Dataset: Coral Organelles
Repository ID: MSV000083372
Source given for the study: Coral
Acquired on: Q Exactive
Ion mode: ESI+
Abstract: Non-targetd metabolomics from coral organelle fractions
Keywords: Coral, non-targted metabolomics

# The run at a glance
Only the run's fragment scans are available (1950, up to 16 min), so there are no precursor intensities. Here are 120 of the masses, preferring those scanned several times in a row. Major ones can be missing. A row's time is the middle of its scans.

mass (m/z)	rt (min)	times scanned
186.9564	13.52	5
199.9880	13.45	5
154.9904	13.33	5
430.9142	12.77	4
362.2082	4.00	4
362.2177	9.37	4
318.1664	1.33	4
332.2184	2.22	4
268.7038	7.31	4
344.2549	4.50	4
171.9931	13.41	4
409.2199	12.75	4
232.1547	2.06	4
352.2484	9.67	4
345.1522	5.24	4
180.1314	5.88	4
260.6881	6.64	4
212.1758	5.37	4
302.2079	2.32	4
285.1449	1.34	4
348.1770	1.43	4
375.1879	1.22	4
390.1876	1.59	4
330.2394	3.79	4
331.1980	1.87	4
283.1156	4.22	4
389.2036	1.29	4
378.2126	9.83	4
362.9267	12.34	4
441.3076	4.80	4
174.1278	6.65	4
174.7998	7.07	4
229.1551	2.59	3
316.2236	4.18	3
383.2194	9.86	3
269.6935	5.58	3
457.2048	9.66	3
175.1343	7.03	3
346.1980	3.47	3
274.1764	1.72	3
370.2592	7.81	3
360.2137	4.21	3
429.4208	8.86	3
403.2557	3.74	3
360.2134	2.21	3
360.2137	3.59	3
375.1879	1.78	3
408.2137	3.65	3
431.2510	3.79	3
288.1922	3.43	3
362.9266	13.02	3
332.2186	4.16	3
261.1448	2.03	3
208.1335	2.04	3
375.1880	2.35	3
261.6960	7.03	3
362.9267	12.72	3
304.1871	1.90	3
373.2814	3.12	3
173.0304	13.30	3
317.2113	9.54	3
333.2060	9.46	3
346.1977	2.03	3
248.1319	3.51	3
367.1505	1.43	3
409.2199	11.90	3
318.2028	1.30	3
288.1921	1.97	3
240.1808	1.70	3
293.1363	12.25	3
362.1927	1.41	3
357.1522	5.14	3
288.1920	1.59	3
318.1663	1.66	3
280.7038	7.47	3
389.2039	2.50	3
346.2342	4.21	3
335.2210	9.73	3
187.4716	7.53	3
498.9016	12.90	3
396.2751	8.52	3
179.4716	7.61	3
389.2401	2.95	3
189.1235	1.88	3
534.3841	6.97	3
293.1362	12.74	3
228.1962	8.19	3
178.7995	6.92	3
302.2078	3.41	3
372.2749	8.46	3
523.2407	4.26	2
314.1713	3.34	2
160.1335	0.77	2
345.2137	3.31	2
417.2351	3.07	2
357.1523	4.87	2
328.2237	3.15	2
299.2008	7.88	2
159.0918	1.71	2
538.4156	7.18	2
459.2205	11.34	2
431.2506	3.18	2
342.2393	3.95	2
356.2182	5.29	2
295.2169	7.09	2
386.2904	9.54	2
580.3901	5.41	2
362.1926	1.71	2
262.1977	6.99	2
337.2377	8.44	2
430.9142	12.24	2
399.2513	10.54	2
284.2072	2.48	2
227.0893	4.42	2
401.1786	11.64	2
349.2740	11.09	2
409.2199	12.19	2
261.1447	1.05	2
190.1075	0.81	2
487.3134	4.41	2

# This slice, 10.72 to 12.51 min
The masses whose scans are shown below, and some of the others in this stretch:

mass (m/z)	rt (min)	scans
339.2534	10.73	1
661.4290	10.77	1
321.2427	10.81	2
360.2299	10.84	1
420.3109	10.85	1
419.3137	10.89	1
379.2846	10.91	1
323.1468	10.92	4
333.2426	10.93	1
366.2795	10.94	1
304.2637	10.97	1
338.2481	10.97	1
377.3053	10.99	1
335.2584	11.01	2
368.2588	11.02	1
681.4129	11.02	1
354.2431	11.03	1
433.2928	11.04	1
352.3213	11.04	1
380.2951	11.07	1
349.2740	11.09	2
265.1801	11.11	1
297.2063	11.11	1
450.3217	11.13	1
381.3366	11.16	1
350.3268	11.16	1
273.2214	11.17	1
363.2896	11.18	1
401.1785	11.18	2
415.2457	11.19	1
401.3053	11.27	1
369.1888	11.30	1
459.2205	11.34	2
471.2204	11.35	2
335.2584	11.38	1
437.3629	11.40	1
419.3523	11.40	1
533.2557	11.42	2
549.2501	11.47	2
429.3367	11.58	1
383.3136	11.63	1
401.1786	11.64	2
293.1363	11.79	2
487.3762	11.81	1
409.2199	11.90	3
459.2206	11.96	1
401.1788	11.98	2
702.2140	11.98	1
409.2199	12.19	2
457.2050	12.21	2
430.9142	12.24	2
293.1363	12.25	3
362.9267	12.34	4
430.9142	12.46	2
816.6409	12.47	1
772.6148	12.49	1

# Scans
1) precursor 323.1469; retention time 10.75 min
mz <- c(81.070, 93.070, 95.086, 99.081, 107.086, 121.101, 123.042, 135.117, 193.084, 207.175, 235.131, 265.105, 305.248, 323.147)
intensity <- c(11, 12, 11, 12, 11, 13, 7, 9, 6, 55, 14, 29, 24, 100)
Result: Ion C15H24NaO6+, likely [M+Na]+ of C15H24O6; structure open. (p = 0.95)

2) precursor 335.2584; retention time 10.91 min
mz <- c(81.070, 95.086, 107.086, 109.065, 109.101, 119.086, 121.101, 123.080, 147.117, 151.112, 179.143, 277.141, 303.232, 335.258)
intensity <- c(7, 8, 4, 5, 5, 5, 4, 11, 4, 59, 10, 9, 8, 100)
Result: Ion C21H35O3+, likely [M+H]+ of C21H34O3; structure open. (p = 0.79).
Candidates for C21H34O3 [M+H]+, with the chance of each:
  CCCc1oc(C=CCCCCCCCCC(=O)OC)c(C)c1C (in silico): 0.16
  COC(=O)CC(C)CCC1(C)C2=C(CCC1C)C(C)(C)C(=O)CC2: 0.03
  not listed: 0.81

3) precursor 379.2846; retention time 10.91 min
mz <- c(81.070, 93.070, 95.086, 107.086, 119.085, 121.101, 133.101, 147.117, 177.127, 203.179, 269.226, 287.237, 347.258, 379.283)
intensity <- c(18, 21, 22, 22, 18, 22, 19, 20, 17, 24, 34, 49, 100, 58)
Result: Fragments: 347.258 C22H35O3+, 287.237 C20H31O+, 269.226 C20H29+, 203.179 C15H23+, 107.086 C8H11+, 95.086 C7H11+. Probably MG 20:4, C23H38O4, as [M+H]+. (p = 0.80)

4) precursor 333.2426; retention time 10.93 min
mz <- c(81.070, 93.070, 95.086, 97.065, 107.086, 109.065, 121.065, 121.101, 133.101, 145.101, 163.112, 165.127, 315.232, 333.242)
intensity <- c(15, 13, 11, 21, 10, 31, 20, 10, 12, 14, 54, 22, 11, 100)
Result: Ion C21H33O3+, likely [M+H]+ of C21H32O3; structure open. (p = 0.71)

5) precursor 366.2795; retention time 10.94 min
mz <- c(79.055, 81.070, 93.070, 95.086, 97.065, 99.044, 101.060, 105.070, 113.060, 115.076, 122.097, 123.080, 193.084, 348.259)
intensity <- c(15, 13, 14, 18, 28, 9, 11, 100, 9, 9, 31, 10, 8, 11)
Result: Ion C25H36NO+, likely [M+H]+ of C25H35NO; structure open. (p = 0.81)

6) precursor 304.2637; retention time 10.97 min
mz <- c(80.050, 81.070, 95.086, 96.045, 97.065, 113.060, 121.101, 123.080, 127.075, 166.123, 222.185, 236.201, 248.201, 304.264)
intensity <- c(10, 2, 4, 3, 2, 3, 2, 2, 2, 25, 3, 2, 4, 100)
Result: Fragment formulas: 166.123 C10H16NO+, 80.050 C5H6N+. Ion formula C20H34NO+; adduct and structure open. (p = 0.99)

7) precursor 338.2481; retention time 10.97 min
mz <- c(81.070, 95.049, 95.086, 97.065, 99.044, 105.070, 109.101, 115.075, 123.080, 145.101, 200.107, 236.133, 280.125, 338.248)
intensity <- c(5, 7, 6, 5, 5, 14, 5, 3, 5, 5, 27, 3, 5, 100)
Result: Best ion formula, uncertain: C23H32NO+. (p = 0.70)

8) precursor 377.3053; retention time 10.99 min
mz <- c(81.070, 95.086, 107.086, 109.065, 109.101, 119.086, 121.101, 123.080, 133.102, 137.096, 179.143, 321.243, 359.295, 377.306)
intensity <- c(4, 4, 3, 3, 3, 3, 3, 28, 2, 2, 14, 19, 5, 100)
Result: Ion formula C24H41O3+; adduct and structure open. (p = 0.99)

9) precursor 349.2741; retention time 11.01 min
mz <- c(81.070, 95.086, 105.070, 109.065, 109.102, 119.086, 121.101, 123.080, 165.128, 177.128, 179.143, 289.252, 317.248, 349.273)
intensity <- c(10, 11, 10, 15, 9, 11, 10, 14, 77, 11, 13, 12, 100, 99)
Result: Ion formula C22H37O3+; adduct and structure open. (p = 0.99)

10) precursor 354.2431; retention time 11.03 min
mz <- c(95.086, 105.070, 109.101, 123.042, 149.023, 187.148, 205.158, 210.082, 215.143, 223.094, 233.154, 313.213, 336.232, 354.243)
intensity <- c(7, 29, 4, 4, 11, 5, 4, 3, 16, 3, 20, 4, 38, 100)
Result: Peaks explained: 336.232 C23H30NO+, 233.154 C15H21O2+, 215.143 C15H19O+, 187.148 C14H19+, 105.070 C8H9+, 95.086 C7H11+. Ion formula C23H32NO2+; adduct and structure open. (p = 0.98)

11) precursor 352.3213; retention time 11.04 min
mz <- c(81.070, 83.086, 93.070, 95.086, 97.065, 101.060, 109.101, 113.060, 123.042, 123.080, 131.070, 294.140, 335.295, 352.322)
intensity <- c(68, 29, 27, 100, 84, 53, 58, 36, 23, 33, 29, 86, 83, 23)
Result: Ion formula C22H42NO2+; adduct and structure open. (p = 0.98)

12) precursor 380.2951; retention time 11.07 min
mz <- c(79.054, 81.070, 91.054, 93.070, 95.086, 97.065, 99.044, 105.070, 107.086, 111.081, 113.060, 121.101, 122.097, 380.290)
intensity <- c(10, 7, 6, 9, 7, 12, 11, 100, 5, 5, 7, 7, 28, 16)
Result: [M+H]+ of C26H37NO. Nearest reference: FA 18:4 amide of phenethylamine; the fit is partial. Double-bond position and branching are not determined. Belongs to N-acyl amide.

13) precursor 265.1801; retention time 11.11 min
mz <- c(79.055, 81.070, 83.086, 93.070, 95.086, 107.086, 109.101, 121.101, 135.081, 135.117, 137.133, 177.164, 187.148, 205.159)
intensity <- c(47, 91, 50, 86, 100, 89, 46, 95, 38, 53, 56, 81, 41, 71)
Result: Fragments: 121.101 C9H13+, 95.086 C7H11+. Ion formula C16H25O3+; adduct and structure open. (p = 0.99)

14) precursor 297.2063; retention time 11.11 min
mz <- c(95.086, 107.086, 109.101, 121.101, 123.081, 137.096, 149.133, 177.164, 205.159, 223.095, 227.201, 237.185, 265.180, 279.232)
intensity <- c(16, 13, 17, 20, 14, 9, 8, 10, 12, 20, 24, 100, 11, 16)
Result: Assigned ions: 237.185 C15H25O2+, 227.201 C14H27O2+. Ion formula C17H29O4+; adduct and structure open. (p = 0.98)

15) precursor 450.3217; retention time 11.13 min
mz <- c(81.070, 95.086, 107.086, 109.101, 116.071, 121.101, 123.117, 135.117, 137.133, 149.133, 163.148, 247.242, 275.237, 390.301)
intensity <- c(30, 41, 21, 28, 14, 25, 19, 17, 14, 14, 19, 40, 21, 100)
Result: Ion formula C26H44NO5+; adduct and structure open. (p = 0.99)

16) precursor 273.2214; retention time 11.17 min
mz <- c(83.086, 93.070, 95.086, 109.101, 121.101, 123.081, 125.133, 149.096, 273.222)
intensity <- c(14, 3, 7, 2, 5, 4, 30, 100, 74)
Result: Assigned product ions: 149.096 C10H13O+, 125.133 C9H17+, 83.086 C6H11+. Ion formula C19H29O+; adduct and structure open. (p = 0.97)

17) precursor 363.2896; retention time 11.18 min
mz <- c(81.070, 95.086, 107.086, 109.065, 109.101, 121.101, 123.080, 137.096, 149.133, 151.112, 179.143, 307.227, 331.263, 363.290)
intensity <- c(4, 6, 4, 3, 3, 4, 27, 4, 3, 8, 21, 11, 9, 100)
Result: Ion formula C23H39O3+; adduct and structure open. (p = 0.96)

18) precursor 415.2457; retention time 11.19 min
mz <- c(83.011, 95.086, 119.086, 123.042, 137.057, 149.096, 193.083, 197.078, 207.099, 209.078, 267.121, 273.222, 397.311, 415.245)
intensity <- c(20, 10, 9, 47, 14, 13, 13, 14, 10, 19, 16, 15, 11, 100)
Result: Ion C23H36NaO5+, likely [M+Na]+ of C23H36O5; structure open. (p = 0.95).
Candidates for C23H36O5 [M+Na]+, with the chance of each:
  CC=C1C2C(OC(C)=O)OC(OC(C)=O)C2CCC1C1(C)CCCC(C)(C)C1: 0.11
  not listed: 0.89

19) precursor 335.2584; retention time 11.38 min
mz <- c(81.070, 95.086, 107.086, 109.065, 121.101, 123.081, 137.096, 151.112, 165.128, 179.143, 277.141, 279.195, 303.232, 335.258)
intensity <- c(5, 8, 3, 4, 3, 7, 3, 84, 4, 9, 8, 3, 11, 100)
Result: Assigned product ions: 303.232 C20H31O2+, 179.143 C12H19O+, 151.112 C10H15O+, 95.086 C7H11+. Ion formula C21H35O3+; adduct and structure open. (p = 0.94)

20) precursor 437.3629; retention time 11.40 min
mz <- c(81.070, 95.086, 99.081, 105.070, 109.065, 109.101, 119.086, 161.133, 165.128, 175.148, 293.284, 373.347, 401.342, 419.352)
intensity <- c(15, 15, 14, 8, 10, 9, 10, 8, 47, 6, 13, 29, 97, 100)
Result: Fragment formulas: 419.352 C27H47O3+, 401.342 C27H45O2+, 165.128 C11H17O+. Ion formula C27H49O4+; adduct and structure open. (p = 0.99)

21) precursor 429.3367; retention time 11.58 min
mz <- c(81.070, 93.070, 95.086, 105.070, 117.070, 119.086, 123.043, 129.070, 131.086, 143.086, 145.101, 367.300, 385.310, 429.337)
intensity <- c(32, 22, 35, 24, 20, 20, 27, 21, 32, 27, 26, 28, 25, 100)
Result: Fragment formulas: 131.086 C10H11+, 95.086 C7H11+, 81.070 C6H9+. Ion formula C28H45O3+; adduct and structure open. (p = 0.98)

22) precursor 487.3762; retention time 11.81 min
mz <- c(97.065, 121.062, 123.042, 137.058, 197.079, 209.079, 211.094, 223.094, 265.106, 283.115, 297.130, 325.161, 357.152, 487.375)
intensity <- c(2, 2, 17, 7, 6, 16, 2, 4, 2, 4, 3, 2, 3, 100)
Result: Ion formula C29H52NaO4+; adduct and structure open. This ion alone may not settle the call. (p = 0.90)

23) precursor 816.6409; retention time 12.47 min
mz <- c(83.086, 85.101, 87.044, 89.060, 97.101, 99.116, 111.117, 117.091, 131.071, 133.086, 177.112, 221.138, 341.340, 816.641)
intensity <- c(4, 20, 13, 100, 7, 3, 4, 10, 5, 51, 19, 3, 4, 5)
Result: Fragment formulas: 133.086 C6H13O3+, 89.060 C4H9O2+, 85.101 C6H13+. Ion C42H90NO13+, likely [M+NH4]+ of C42H86O13; structure open. (p = 0.93). Likely class: Organooxygen compounds.
Candidates for C42H86O13 [M+NH4]+, with the chance of each:
  CCCCCCCCCCCCCCCCCCOCCOCCOCCOCCOCCOCCOCCOCCOCCOCCOCCOCCO: 0.49
  not listed: 0.51

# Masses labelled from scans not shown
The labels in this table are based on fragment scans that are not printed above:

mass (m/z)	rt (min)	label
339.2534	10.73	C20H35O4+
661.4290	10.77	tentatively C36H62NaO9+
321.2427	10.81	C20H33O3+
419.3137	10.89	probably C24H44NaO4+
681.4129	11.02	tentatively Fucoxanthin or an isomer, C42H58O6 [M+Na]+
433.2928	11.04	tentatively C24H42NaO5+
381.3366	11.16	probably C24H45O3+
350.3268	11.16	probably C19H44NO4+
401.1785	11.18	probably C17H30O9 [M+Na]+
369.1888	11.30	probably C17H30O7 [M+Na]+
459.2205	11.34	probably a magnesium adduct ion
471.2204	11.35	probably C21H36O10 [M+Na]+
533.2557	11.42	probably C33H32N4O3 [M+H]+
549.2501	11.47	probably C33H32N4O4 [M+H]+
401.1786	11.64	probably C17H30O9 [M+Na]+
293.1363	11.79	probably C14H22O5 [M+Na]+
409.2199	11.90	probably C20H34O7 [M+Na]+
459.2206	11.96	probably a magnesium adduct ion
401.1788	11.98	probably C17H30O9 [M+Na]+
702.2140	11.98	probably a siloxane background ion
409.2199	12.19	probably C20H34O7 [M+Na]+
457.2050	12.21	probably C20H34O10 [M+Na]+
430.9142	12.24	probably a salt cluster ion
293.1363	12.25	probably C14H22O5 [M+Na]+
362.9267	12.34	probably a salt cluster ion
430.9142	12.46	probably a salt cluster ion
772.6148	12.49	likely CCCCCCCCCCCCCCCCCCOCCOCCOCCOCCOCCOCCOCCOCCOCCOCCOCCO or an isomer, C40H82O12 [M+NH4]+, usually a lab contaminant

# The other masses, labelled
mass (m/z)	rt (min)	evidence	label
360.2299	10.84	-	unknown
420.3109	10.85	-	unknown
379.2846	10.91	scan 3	likely MG 20:4, C23H38O4 [M+H]+
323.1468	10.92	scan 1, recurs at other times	probably C15H24O6 [M+Na]+ (perhaps background, or a peak's tail)
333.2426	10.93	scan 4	probably C21H32O3 [M+H]+
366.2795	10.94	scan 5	probably C25H35NO [M+H]+
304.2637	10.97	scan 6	C20H34NO+
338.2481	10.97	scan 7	tentatively C23H32NO+
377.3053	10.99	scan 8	C24H41O3+
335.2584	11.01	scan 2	probably C21H34O3 [M+H]+
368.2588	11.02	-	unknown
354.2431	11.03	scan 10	C23H32NO2+
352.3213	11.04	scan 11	C22H42NO2+
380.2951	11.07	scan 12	tentatively FA 18:4 amide of phenethylamine or an isomer, C26H37NO [M+H]+
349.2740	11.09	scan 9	C22H37O3+
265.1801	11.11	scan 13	C16H25O3+
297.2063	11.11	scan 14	C17H29O4+
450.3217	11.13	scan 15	C26H44NO5+
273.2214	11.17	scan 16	C19H29O+
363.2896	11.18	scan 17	C23H39O3+
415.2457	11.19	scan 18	probably C23H36O5 [M+Na]+
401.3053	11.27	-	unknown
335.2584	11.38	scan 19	C21H35O3+
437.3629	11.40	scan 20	C27H49O4+
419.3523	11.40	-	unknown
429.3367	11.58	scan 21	C28H45O3+
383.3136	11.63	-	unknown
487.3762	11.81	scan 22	probably C29H52NaO4+
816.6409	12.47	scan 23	probably C42H86O13 [M+NH4]+